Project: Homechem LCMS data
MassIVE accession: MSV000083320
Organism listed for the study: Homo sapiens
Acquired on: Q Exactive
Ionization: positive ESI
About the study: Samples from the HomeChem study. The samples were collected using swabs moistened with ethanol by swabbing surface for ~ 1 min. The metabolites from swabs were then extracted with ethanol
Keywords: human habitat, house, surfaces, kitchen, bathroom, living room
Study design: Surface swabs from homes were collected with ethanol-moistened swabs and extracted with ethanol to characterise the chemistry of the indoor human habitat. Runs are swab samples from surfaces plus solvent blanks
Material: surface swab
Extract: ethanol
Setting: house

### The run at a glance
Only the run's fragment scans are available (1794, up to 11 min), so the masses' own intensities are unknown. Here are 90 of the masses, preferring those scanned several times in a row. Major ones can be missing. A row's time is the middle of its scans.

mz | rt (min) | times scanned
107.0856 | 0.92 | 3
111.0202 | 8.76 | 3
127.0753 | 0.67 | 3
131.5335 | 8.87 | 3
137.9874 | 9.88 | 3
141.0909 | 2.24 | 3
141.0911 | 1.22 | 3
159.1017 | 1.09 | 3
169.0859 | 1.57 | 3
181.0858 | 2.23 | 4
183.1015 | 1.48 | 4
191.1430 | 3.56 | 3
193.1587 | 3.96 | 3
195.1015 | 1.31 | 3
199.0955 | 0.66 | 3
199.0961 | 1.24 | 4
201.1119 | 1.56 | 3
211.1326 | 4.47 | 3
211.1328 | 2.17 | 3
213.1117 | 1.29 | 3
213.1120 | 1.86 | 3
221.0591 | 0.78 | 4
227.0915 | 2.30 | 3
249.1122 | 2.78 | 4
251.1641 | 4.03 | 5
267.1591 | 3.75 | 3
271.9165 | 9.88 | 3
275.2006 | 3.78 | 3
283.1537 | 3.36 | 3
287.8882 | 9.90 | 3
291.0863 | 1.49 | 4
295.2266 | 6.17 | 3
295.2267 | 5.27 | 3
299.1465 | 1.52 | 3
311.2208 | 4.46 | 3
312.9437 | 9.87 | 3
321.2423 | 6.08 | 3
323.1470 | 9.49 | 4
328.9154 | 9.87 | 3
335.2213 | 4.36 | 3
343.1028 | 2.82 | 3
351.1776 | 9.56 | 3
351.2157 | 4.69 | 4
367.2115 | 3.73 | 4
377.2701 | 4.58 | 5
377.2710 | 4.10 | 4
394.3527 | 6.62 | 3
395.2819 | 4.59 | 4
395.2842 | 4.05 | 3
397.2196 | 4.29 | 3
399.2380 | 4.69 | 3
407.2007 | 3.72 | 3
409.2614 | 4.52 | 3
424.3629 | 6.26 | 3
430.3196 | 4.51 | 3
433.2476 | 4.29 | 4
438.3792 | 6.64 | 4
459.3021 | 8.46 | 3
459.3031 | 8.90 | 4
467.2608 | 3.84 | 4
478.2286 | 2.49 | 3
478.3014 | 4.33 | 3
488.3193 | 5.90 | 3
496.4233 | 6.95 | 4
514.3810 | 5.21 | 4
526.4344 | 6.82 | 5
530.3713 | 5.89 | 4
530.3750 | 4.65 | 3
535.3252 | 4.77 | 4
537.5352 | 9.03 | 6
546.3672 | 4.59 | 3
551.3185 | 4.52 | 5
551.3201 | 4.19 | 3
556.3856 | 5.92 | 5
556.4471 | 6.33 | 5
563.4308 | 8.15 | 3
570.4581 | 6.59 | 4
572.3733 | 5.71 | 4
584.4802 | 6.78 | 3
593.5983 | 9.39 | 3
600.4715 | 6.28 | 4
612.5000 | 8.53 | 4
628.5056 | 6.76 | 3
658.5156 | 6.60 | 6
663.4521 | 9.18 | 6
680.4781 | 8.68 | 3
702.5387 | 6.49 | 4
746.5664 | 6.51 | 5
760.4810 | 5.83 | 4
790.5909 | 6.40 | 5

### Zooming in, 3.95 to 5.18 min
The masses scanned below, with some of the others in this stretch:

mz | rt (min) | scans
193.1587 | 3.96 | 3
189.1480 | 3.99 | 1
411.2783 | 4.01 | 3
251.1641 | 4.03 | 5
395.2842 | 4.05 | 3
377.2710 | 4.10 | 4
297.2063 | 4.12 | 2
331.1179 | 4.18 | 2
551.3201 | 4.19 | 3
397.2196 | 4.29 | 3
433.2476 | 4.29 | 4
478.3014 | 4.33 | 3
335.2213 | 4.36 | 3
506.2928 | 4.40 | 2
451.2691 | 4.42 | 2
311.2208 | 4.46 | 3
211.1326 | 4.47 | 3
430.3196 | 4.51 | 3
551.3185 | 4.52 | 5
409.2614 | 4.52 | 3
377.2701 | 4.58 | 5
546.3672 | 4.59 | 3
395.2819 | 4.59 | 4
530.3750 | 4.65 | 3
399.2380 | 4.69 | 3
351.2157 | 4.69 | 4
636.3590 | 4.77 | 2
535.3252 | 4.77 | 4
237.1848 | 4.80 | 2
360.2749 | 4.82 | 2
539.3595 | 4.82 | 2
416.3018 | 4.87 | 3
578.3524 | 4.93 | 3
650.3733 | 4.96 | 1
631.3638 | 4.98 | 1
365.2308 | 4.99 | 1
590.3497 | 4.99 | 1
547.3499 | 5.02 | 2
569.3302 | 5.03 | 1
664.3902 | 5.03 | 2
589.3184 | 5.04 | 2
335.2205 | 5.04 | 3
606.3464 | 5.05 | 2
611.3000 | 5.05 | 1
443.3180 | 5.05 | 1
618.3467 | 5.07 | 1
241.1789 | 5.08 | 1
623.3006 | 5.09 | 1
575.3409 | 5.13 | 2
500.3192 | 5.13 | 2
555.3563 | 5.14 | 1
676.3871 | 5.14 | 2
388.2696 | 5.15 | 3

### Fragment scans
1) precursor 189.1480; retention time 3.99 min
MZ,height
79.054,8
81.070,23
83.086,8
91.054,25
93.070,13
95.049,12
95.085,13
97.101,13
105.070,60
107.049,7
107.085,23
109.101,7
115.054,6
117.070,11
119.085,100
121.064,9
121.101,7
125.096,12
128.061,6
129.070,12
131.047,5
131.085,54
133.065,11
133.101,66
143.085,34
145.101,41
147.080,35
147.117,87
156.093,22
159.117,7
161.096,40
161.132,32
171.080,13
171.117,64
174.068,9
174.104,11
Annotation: C10H21O3+; most likely C10H20O3 as [M+H]+. No structure assigned.

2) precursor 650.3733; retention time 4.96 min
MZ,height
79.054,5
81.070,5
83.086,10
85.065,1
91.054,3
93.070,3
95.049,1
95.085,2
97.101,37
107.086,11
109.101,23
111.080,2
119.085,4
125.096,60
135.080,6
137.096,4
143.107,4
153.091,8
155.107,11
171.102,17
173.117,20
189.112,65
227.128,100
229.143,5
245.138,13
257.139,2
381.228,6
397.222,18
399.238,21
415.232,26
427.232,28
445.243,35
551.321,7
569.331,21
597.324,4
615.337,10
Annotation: Tentative composition C31H56NO13+.
Peak assignments:
  79.054 = C6H7+
  81.070 = C6H9+
  83.086 = C6H11+
  97.101 = C7H13+
  107.086 = C8H11+
  109.101 = C8H13+
  143.107 = C8H15O2+
  153.091 = C9H13O2+
  155.107 = C9H15O2+
  171.102 = C9H15O3+
  173.117 = C9H17O3+
  189.112 = C9H17O4+
  227.128 = C12H19O4+
  229.143 = C12H21O4+
  245.138 = C12H21O5+
  381.228 = C21H33O6+
  397.222 = C21H33O7+
  399.238 = C21H35O7+
  415.232 = C21H35O8+
  427.232 = C22H35O8+
  445.243 = C22H37O9+
  551.321 = C30H47O9+
  569.331 = C30H49O10+
  615.337 = C31H51O12+

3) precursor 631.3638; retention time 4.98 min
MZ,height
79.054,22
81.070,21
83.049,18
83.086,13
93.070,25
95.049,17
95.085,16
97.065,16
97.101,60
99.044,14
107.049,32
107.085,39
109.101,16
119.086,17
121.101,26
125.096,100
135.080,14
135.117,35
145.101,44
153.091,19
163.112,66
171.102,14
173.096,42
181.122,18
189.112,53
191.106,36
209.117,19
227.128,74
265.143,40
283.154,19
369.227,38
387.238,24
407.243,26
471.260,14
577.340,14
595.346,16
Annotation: Candidate ion formulas, none certain: C39H51O7+, score 0.52. If right, neutral C39H50O7, [M+H]+. If C39H51O7+: assigned ions: 407.243 C23H35O6+, 387.238 C20H35O7+, 369.227 C20H33O6+, 283.154 C15H23O5+, 265.143 C15H21O4+, 227.128 C12H19O4+, 209.117 C12H17O3+, 191.106 C12H15O2+, 189.112 C9H17O4+, 181.122 C11H17O2+, 173.096 C12H13O+, 171.102 C9H15O3+, 163.112 C11H15O+, 153.091 C9H13O2+, 145.101 C11H13+, 135.117 C10H15+, 119.086 C9H11+, 109.101 C8H13+, 107.085 C8H11+, 107.049 C7H7O+, 99.044 C5H7O2+, 97.101 C7H13+, 97.065 C6H9O+, 95.085 C7H11+, 95.049 C6H7O+, 93.070 C7H9+, 83.086 C6H11+, 83.049 C5H7O+, 81.070 C6H9+, 79.054 C6H7+. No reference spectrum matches.

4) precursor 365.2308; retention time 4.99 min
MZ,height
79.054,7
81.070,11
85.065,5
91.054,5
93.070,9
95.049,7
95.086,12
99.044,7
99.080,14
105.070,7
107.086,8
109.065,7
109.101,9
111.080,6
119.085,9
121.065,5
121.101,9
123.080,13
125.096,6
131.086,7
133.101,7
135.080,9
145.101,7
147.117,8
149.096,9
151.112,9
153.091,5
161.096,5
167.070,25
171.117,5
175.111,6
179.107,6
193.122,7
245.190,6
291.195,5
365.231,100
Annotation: C21H33O5+; most likely C21H32O5 as [M+H]+. No structure assigned.
Peak assignments:
  79.054 = C6H7+
  81.070 = C6H9+
  85.065 = C5H9O+
  91.054 = C7H7+
  93.070 = C7H9+
  95.049 = C6H7O+
  95.086 = C7H11+
  99.044 = C5H7O2+
  99.080 = C6H11O+
  105.070 = C8H9+
  107.086 = C8H11+
  109.065 = C7H9O+
  109.101 = C8H13+
  111.080 = C7H11O+
  119.085 = C9H11+
  121.065 = C8H9O+
  131.086 = C10H11+
  133.101 = C10H13+
  145.101 = C11H13+
  147.117 = C11H15+
  149.096 = C10H13O+
  151.112 = C10H15O+
  153.091 = C9H13O2+
  161.096 = C11H13O+
  167.070 = C9H11O3+
  171.117 = C13H15+
  175.111 = C12H15O+
  179.107 = C11H15O2+
  193.122 = C12H17O2+
  245.190 = C17H25O+
  291.195 = C18H27O3+
  365.231 = C21H33O5+ precursor

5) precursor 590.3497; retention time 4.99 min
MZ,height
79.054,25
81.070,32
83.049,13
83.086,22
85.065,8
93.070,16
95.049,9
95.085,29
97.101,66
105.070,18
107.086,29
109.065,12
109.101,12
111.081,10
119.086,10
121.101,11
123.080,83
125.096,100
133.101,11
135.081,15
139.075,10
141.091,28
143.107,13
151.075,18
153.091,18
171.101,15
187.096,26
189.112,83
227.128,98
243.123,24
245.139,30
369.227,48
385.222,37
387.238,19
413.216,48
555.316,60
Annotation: Tentative composition C29H52NO11+.
Peak assignments:
  79.054 = C6H7+
  81.070 = C6H9+
  83.049 = C5H7O+
  83.086 = C6H11+
  85.065 = C5H9O+
  93.070 = C7H9+
  95.049 = C6H7O+
  95.085 = C7H11+
  97.101 = C7H13+
  105.070 = C8H9+
  107.086 = C8H11+
  109.065 = C7H9O+
  109.101 = C8H13+
  111.081 = C7H11O+
  119.086 = C9H11+
  133.101 = C10H13+
  139.075 = C8H11O2+
  141.091 = C8H13O2+
  143.107 = C8H15O2+
  151.075 = C9H11O2+
  153.091 = C9H13O2+
  171.101 = C9H15O3+
  187.096 = C9H15O4+
  189.112 = C9H17O4+
  227.128 = C12H19O4+
  243.123 = C12H19O5+
  245.139 = C12H21O5+
  369.227 = C20H33O6+
  385.222 = C20H33O7+
  387.238 = C20H35O7+
  413.216 = C21H33O8+
  555.316 = C29H47O10+

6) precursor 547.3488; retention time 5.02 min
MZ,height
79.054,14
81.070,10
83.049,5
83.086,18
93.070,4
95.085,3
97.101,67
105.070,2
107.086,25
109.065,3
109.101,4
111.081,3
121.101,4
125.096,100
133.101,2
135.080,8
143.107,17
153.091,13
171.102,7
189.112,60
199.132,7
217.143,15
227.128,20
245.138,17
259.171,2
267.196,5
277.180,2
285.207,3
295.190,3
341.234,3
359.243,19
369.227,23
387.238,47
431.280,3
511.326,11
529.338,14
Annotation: C28H51O10+; most likely C28H50O10 as [M+H]+. No structure assigned.
Peak assignments:
  79.054 = C6H7+
  81.070 = C6H9+
  83.049 = C5H7O+
  83.086 = C6H11+
  93.070 = C7H9+
  97.101 = C7H13+
  107.086 = C8H11+
  109.101 = C8H13+
  143.107 = C8H15O2+
  153.091 = C9H13O2+
  171.102 = C9H15O3+
  189.112 = C9H17O4+
  199.132 = C11H19O3+
  217.143 = C11H21O4+
  227.128 = C12H19O4+
  245.138 = C12H21O5+
  267.196 = C16H27O3+
  359.243 = C19H35O6+
  369.227 = C20H33O6+
  387.238 = C20H35O7+
  511.326 = C28H47O8+
  529.338 = C28H49O9+

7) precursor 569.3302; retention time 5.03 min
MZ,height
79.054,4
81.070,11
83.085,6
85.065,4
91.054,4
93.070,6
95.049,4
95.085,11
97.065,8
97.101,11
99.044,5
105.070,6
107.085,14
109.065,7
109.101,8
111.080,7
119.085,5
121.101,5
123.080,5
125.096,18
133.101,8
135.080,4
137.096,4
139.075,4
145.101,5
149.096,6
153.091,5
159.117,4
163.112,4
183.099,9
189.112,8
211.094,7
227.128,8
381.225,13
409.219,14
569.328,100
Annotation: Appears at about the same time as scan 6, and the two masses fit one molecule, C28H50O10, as [M+H]+ there and [M+Na]+ here. That would make the ion C28H50NaO10+.
Peak assignments:
  79.054 = C6H7+
  81.070 = C6H9+
  83.085 = C6H11+
  85.065 = C5H9O+
  91.054 = C7H7+
  93.070 = C7H9+
  95.049 = C6H7O+
  95.085 = C7H11+
  97.065 = C6H9O+
  97.101 = C7H13+
  99.044 = C5H7O2+
  105.070 = C8H9+
  107.085 = C8H11+
  109.065 = C7H9O+
  109.101 = C8H13+
  111.080 = C7H11O+
  119.085 = C9H11+
  133.101 = C10H13+
  137.096 = C9H13O+
  139.075 = C8H11O2+
  145.101 = C11H13+
  149.096 = C10H13O+
  153.091 = C9H13O2+
  159.117 = C12H15+
  163.112 = C11H15O+
  183.099 = C8H16NaO3+
  189.112 = C9H17O4+
  211.094 = C9H16NaO4+
  227.128 = C12H19O4+
  381.225 = C19H34NaO6+
  409.219 = C20H34NaO7+
  569.328 = C28H50NaO10+ precursor

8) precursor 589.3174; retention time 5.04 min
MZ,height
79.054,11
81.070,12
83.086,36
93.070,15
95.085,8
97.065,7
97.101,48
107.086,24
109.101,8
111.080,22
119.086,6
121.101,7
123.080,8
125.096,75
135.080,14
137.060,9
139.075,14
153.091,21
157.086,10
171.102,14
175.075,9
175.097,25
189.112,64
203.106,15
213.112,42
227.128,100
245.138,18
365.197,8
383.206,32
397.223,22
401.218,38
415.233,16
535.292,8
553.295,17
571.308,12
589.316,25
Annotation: Precursor loses H2O to 571.308, 2 H2O to 553.295. Low-mass fragments fit 171.102 C9H15O3+, 157.086 C8H13O3+, 119.086 C9H11+, 111.080 C7H11O+, 109.101 C8H13+, 107.086 C8H11+, 97.101 C7H13+, 97.065 C6H9O+, 95.085 C7H11+, 93.070 C7H9+, 83.086 C6H11+, 81.070 C6H9+, 79.054 C6H7+. Formula: undetermined. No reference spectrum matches.

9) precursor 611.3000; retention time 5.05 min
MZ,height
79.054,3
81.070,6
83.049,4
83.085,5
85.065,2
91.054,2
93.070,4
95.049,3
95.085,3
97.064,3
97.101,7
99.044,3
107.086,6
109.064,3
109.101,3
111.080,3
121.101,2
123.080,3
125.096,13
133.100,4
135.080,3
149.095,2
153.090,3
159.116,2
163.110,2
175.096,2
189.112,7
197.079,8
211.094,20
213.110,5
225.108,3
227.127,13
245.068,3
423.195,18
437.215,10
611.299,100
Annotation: Low-mass fragments fit 109.101 C8H13+, 107.086 C8H11+, 99.044 C5H7O2+, 97.101 C7H13+, 95.085 C7H11+, 95.049 C6H7O+, 93.070 C7H9+, 91.054 C7H7+, 85.065 C5H9O+, 83.085 C6H11+, 81.070 C6H9+, 79.054 C6H7+. Formula: undetermined. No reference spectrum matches.

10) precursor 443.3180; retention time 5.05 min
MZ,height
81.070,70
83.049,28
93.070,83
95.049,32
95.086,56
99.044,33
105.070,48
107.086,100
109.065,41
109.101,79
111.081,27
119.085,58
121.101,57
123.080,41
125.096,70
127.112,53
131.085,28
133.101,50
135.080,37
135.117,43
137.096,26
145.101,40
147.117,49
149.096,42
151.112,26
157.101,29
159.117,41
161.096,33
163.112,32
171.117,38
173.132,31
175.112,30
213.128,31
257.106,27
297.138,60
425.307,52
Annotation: Tentative composition C28H43O4+. This scan alone may not settle the call.
Peak assignments:
  81.070 = C6H9+
  83.049 = C5H7O+
  93.070 = C7H9+
  95.049 = C6H7O+
  95.086 = C7H11+
  99.044 = C5H7O2+
  105.070 = C8H9+
  107.086 = C8H11+
  109.065 = C7H9O+
  109.101 = C8H13+
  111.081 = C7H11O+
  119.085 = C9H11+
  127.112 = C8H15O+
  131.085 = C10H11+
  133.101 = C10H13+
  135.117 = C10H15+
  137.096 = C9H13O+
  145.101 = C11H13+
  147.117 = C11H15+
  149.096 = C10H13O+
  151.112 = C10H15O+
  157.101 = C12H13+
  159.117 = C12H15+
  161.096 = C11H13O+
  163.112 = C11H15O+
  171.117 = C13H15+
  173.132 = C13H17+
  175.112 = C12H15O+
  213.128 = C15H17O+

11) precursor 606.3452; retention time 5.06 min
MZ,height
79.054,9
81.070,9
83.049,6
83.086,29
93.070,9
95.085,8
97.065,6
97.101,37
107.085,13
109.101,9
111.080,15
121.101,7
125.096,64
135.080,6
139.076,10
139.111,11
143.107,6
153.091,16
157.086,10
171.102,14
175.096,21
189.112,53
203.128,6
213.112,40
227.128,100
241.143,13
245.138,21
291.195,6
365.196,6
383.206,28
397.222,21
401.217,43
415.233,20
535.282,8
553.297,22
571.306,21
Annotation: Tentative composition C29H52NO12+.
Peak assignments:
  79.054 = C6H7+
  81.070 = C6H9+
  83.049 = C5H7O+
  83.086 = C6H11+
  93.070 = C7H9+
  95.085 = C7H11+
  97.065 = C6H9O+
  97.101 = C7H13+
  107.085 = C8H11+
  109.101 = C8H13+
  111.080 = C7H11O+
  139.076 = C8H11O2+
  139.111 = C9H15O+
  143.107 = C8H15O2+
  153.091 = C9H13O2+
  157.086 = C8H13O3+
  171.102 = C9H15O3+
  175.096 = C8H15O4+
  189.112 = C9H17O4+
  203.128 = C10H19O4+
  213.112 = C11H17O4+
  227.128 = C12H19O4+
  241.143 = C13H21O4+
  245.138 = C12H21O5+
  291.195 = C18H27O3+
  383.206 = C20H31O7+
  397.222 = C21H33O7+
  401.217 = C20H33O8+
  415.233 = C21H35O8+

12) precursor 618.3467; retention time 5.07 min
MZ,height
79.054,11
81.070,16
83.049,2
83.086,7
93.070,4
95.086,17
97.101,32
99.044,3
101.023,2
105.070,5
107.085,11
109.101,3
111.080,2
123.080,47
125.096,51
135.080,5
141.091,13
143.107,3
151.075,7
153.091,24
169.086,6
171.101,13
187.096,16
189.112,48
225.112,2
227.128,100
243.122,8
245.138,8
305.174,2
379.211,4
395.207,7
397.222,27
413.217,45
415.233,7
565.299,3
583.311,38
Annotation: Precursor loses H2O + NH3 to 583.311. Low-mass fragments fit 171.101 C9H15O3+, 141.091 C8H13O2+, 107.085 C8H11+, 105.070 C8H9+, 97.101 C7H13+, 95.086 C7H11+, 83.086 C6H11+, 81.070 C6H9+, 79.054 C6H7+. Candidate ion formulas, none certain: C30H52NO12+, score 0.24. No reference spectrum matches.

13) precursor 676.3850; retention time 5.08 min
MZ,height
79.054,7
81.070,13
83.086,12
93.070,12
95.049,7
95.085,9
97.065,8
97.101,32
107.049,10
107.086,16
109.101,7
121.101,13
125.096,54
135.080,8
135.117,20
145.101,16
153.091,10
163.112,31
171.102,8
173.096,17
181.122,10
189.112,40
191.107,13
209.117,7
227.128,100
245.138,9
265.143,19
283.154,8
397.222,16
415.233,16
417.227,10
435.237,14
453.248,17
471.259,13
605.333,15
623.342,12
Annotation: Low-mass fragments fit 171.102 C9H15O3+, 163.112 C11H15O+, 145.101 C11H13+, 135.117 C10H15+, 109.101 C8H13+, 107.086 C8H11+, 107.049 C7H7O+, 97.101 C7H13+, 97.065 C6H9O+, 95.085 C7H11+, 95.049 C6H7O+, 93.070 C7H9+, 83.086 C6H11+, 81.070 C6H9+, 79.054 C6H7+. Candidate ion formulas, none certain: C40H54NO8+, score 0.38. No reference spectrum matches.

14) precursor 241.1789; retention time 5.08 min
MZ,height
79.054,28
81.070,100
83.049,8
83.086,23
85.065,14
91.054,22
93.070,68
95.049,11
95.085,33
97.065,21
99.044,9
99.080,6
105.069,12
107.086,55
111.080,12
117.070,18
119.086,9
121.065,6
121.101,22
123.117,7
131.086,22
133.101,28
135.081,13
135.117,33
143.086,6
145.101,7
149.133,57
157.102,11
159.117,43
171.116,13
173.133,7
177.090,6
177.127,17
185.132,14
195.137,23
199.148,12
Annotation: Tentatively the lipid FA 12:2;O ethyl ester (C14H24O3, [M+H]+).
Peak assignments:
  79.054 = C6H7+
  81.070 = C6H9+
  83.049 = C5H7O+
  83.086 = C6H11+
  85.065 = C5H9O+
  91.054 = C7H7+
  93.070 = C7H9+
  95.049 = C6H7O+
  95.085 = C7H11+
  97.065 = C6H9O+
  99.044 = C5H7O2+
  99.080 = C6H11O+
  105.069 = C8H9+
  107.086 = C8H11+
  111.080 = C7H11O+
  117.070 = C9H9+
  119.086 = C9H11+
  121.065 = C8H9O+
  123.117 = C9H15+
  131.086 = C10H11+
  135.117 = C10H15+
  143.086 = C11H11+
  145.101 = C11H13+
  149.133 = C11H17+
  157.102 = C12H13+
  159.117 = C12H15+
  171.116 = C13H15+
  173.133 = C13H17+
  177.127 = C12H17O+
  195.137 = C12H19O2+

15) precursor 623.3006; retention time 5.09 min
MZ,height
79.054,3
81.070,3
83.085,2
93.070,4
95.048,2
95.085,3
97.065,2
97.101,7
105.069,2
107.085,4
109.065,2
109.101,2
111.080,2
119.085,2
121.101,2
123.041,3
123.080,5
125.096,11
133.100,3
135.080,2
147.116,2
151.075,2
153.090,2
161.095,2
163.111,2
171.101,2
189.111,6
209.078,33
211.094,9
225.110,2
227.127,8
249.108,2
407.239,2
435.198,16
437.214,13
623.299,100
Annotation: Low-mass fragments fit 119.085 C9H11+, 109.101 C8H13+, 109.065 C7H9O+, 107.085 C8H11+, 105.069 C8H9+, 97.101 C7H13+, 97.065 C6H9O+, 95.085 C7H11+, 93.070 C7H9+, 83.085 C6H11+, 81.070 C6H9+, 79.054 C6H7+. Formula: undetermined. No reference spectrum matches.

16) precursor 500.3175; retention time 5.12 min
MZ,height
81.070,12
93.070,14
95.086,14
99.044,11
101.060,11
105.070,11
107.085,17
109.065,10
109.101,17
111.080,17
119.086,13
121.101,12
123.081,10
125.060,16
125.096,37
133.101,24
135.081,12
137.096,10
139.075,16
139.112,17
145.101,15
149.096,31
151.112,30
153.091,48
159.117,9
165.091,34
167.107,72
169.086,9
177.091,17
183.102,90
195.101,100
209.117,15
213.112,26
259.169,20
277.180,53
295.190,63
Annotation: Low-mass fragments fit 169.086 C9H13O3+, 159.117 C12H15+, 151.112 C10H15O+, 149.096 C10H13O+, 145.101 C11H13+, 139.112 C9H15O+, 137.096 C9H13O+, 133.101 C10H13+, 125.060 C7H9O2+, 119.086 C9H11+, 111.080 C7H11O+, 109.101 C8H13+, 109.065 C7H9O+, 107.085 C8H11+, 105.070 C8H9+, 101.060 C5H9O2+, 99.044 C5H7O2+, 95.086 C7H11+, 93.070 C7H9+, 81.070 C6H9+. Formula: undetermined. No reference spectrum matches.

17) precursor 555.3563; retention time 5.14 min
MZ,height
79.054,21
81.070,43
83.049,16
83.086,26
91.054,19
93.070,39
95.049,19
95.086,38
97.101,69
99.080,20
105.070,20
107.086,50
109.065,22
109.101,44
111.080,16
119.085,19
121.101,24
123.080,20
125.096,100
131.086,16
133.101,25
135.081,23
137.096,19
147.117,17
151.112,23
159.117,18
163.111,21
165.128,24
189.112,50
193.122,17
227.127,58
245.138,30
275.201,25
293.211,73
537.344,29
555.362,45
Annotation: Tentative composition C30H51O9+.
Peak assignments:
  79.054 = C6H7+
  81.070 = C6H9+
  83.049 = C5H7O+
  83.086 = C6H11+
  91.054 = C7H7+
  93.070 = C7H9+
  95.049 = C6H7O+
  95.086 = C7H11+
  97.101 = C7H13+
  99.080 = C6H11O+
  105.070 = C8H9+
  107.086 = C8H11+
  109.065 = C7H9O+
  109.101 = C8H13+
  111.080 = C7H11O+
  119.085 = C9H11+
  131.086 = C10H11+
  133.101 = C10H13+
  137.096 = C9H13O+
  147.117 = C11H15+
  151.112 = C10H15O+
  159.117 = C12H15+
  163.111 = C11H15O+
  165.128 = C11H17O+
  189.112 = C9H17O4+
  193.122 = C12H17O2+
  227.127 = C12H19O4+
  245.138 = C12H21O5+
  275.201 = C18H27O2+
  293.211 = C18H29O3+
  537.344 = C30H49O8+

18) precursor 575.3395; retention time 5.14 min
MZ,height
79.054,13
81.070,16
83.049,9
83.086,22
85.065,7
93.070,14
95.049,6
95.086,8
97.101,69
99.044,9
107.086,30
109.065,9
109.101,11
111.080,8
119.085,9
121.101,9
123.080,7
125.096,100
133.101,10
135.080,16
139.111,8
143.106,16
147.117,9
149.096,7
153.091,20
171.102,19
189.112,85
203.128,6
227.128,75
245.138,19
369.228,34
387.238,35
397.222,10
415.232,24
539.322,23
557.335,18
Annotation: Low-mass fragments fit 171.102 C9H15O3+, 153.091 C9H13O2+, 149.096 C10H13O+, 147.117 C11H15+, 139.111 C9H15O+, 133.101 C10H13+, 119.085 C9H11+, 111.080 C7H11O+, 109.101 C8H13+, 109.065 C7H9O+, 107.086 C8H11+, 99.044 C5H7O2+, 97.101 C7H13+, 95.086 C7H11+, 95.049 C6H7O+, 93.070 C7H9+, 85.065 C5H9O+, 83.086 C6H11+, 83.049 C5H7O+, 81.070 C6H9+, 79.054 C6H7+. Formula: undetermined. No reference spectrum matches.

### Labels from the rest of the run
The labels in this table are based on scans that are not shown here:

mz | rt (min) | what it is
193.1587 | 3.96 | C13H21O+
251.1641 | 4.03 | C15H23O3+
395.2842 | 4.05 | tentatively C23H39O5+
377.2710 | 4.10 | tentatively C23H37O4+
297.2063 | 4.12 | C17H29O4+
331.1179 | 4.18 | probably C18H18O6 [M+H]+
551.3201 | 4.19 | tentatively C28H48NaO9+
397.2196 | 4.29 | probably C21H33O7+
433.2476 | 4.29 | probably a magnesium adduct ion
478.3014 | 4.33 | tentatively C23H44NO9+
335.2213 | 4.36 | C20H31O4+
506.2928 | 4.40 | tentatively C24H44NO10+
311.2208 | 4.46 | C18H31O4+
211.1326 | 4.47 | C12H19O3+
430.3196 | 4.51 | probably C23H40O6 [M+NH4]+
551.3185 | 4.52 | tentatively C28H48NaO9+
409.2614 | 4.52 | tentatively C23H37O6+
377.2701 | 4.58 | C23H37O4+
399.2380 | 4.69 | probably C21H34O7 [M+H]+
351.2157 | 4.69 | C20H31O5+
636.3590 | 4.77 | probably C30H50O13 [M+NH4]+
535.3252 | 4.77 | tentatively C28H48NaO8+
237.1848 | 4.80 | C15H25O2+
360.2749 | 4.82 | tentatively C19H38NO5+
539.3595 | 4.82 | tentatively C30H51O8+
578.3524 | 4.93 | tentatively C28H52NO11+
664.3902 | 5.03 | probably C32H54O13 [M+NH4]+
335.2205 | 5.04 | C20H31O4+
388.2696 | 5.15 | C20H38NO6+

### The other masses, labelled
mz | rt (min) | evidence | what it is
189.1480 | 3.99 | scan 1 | probably C10H20O3 [M+H]+
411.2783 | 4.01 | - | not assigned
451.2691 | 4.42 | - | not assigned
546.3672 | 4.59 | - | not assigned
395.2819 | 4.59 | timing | probably [M+H-H2O]+ of the molecule that gives 430.3196 (C23H40O6)
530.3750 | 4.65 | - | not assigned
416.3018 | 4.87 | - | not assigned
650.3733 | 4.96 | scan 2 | tentatively C31H56NO13+
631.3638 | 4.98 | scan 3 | not assigned
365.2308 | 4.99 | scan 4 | probably C21H32O5 [M+H]+
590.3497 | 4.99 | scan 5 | tentatively C29H52NO11+
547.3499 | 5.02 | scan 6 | probably C28H50O10 [M+H]+
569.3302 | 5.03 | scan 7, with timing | probably [M+Na]+ of the molecule that gives 547.3499 (C28H50O10)
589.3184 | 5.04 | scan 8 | not assigned
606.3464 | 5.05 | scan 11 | tentatively C29H52NO12+
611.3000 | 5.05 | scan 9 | not assigned
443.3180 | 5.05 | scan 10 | tentatively C28H43O4+
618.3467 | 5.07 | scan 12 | not assigned
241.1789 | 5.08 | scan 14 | tentatively FA 12:2;O ethyl ester, C14H24O3 [M+H]+
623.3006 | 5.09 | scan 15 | not assigned
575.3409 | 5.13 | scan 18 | not assigned
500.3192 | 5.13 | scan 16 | not assigned
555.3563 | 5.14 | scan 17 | tentatively C30H51O9+
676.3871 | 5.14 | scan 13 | not assigned

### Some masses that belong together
- At 4.51 min, 2 masses probably come from one molecule, C23H40O6: 430.3196 [M+NH4]+ and 395.2819 [M+H-H2O]+.
- At 5.02 min, 2 masses probably come from one molecule, C28H50O10: 547.3499 [M+H]+ and 569.3302 [M+Na]+.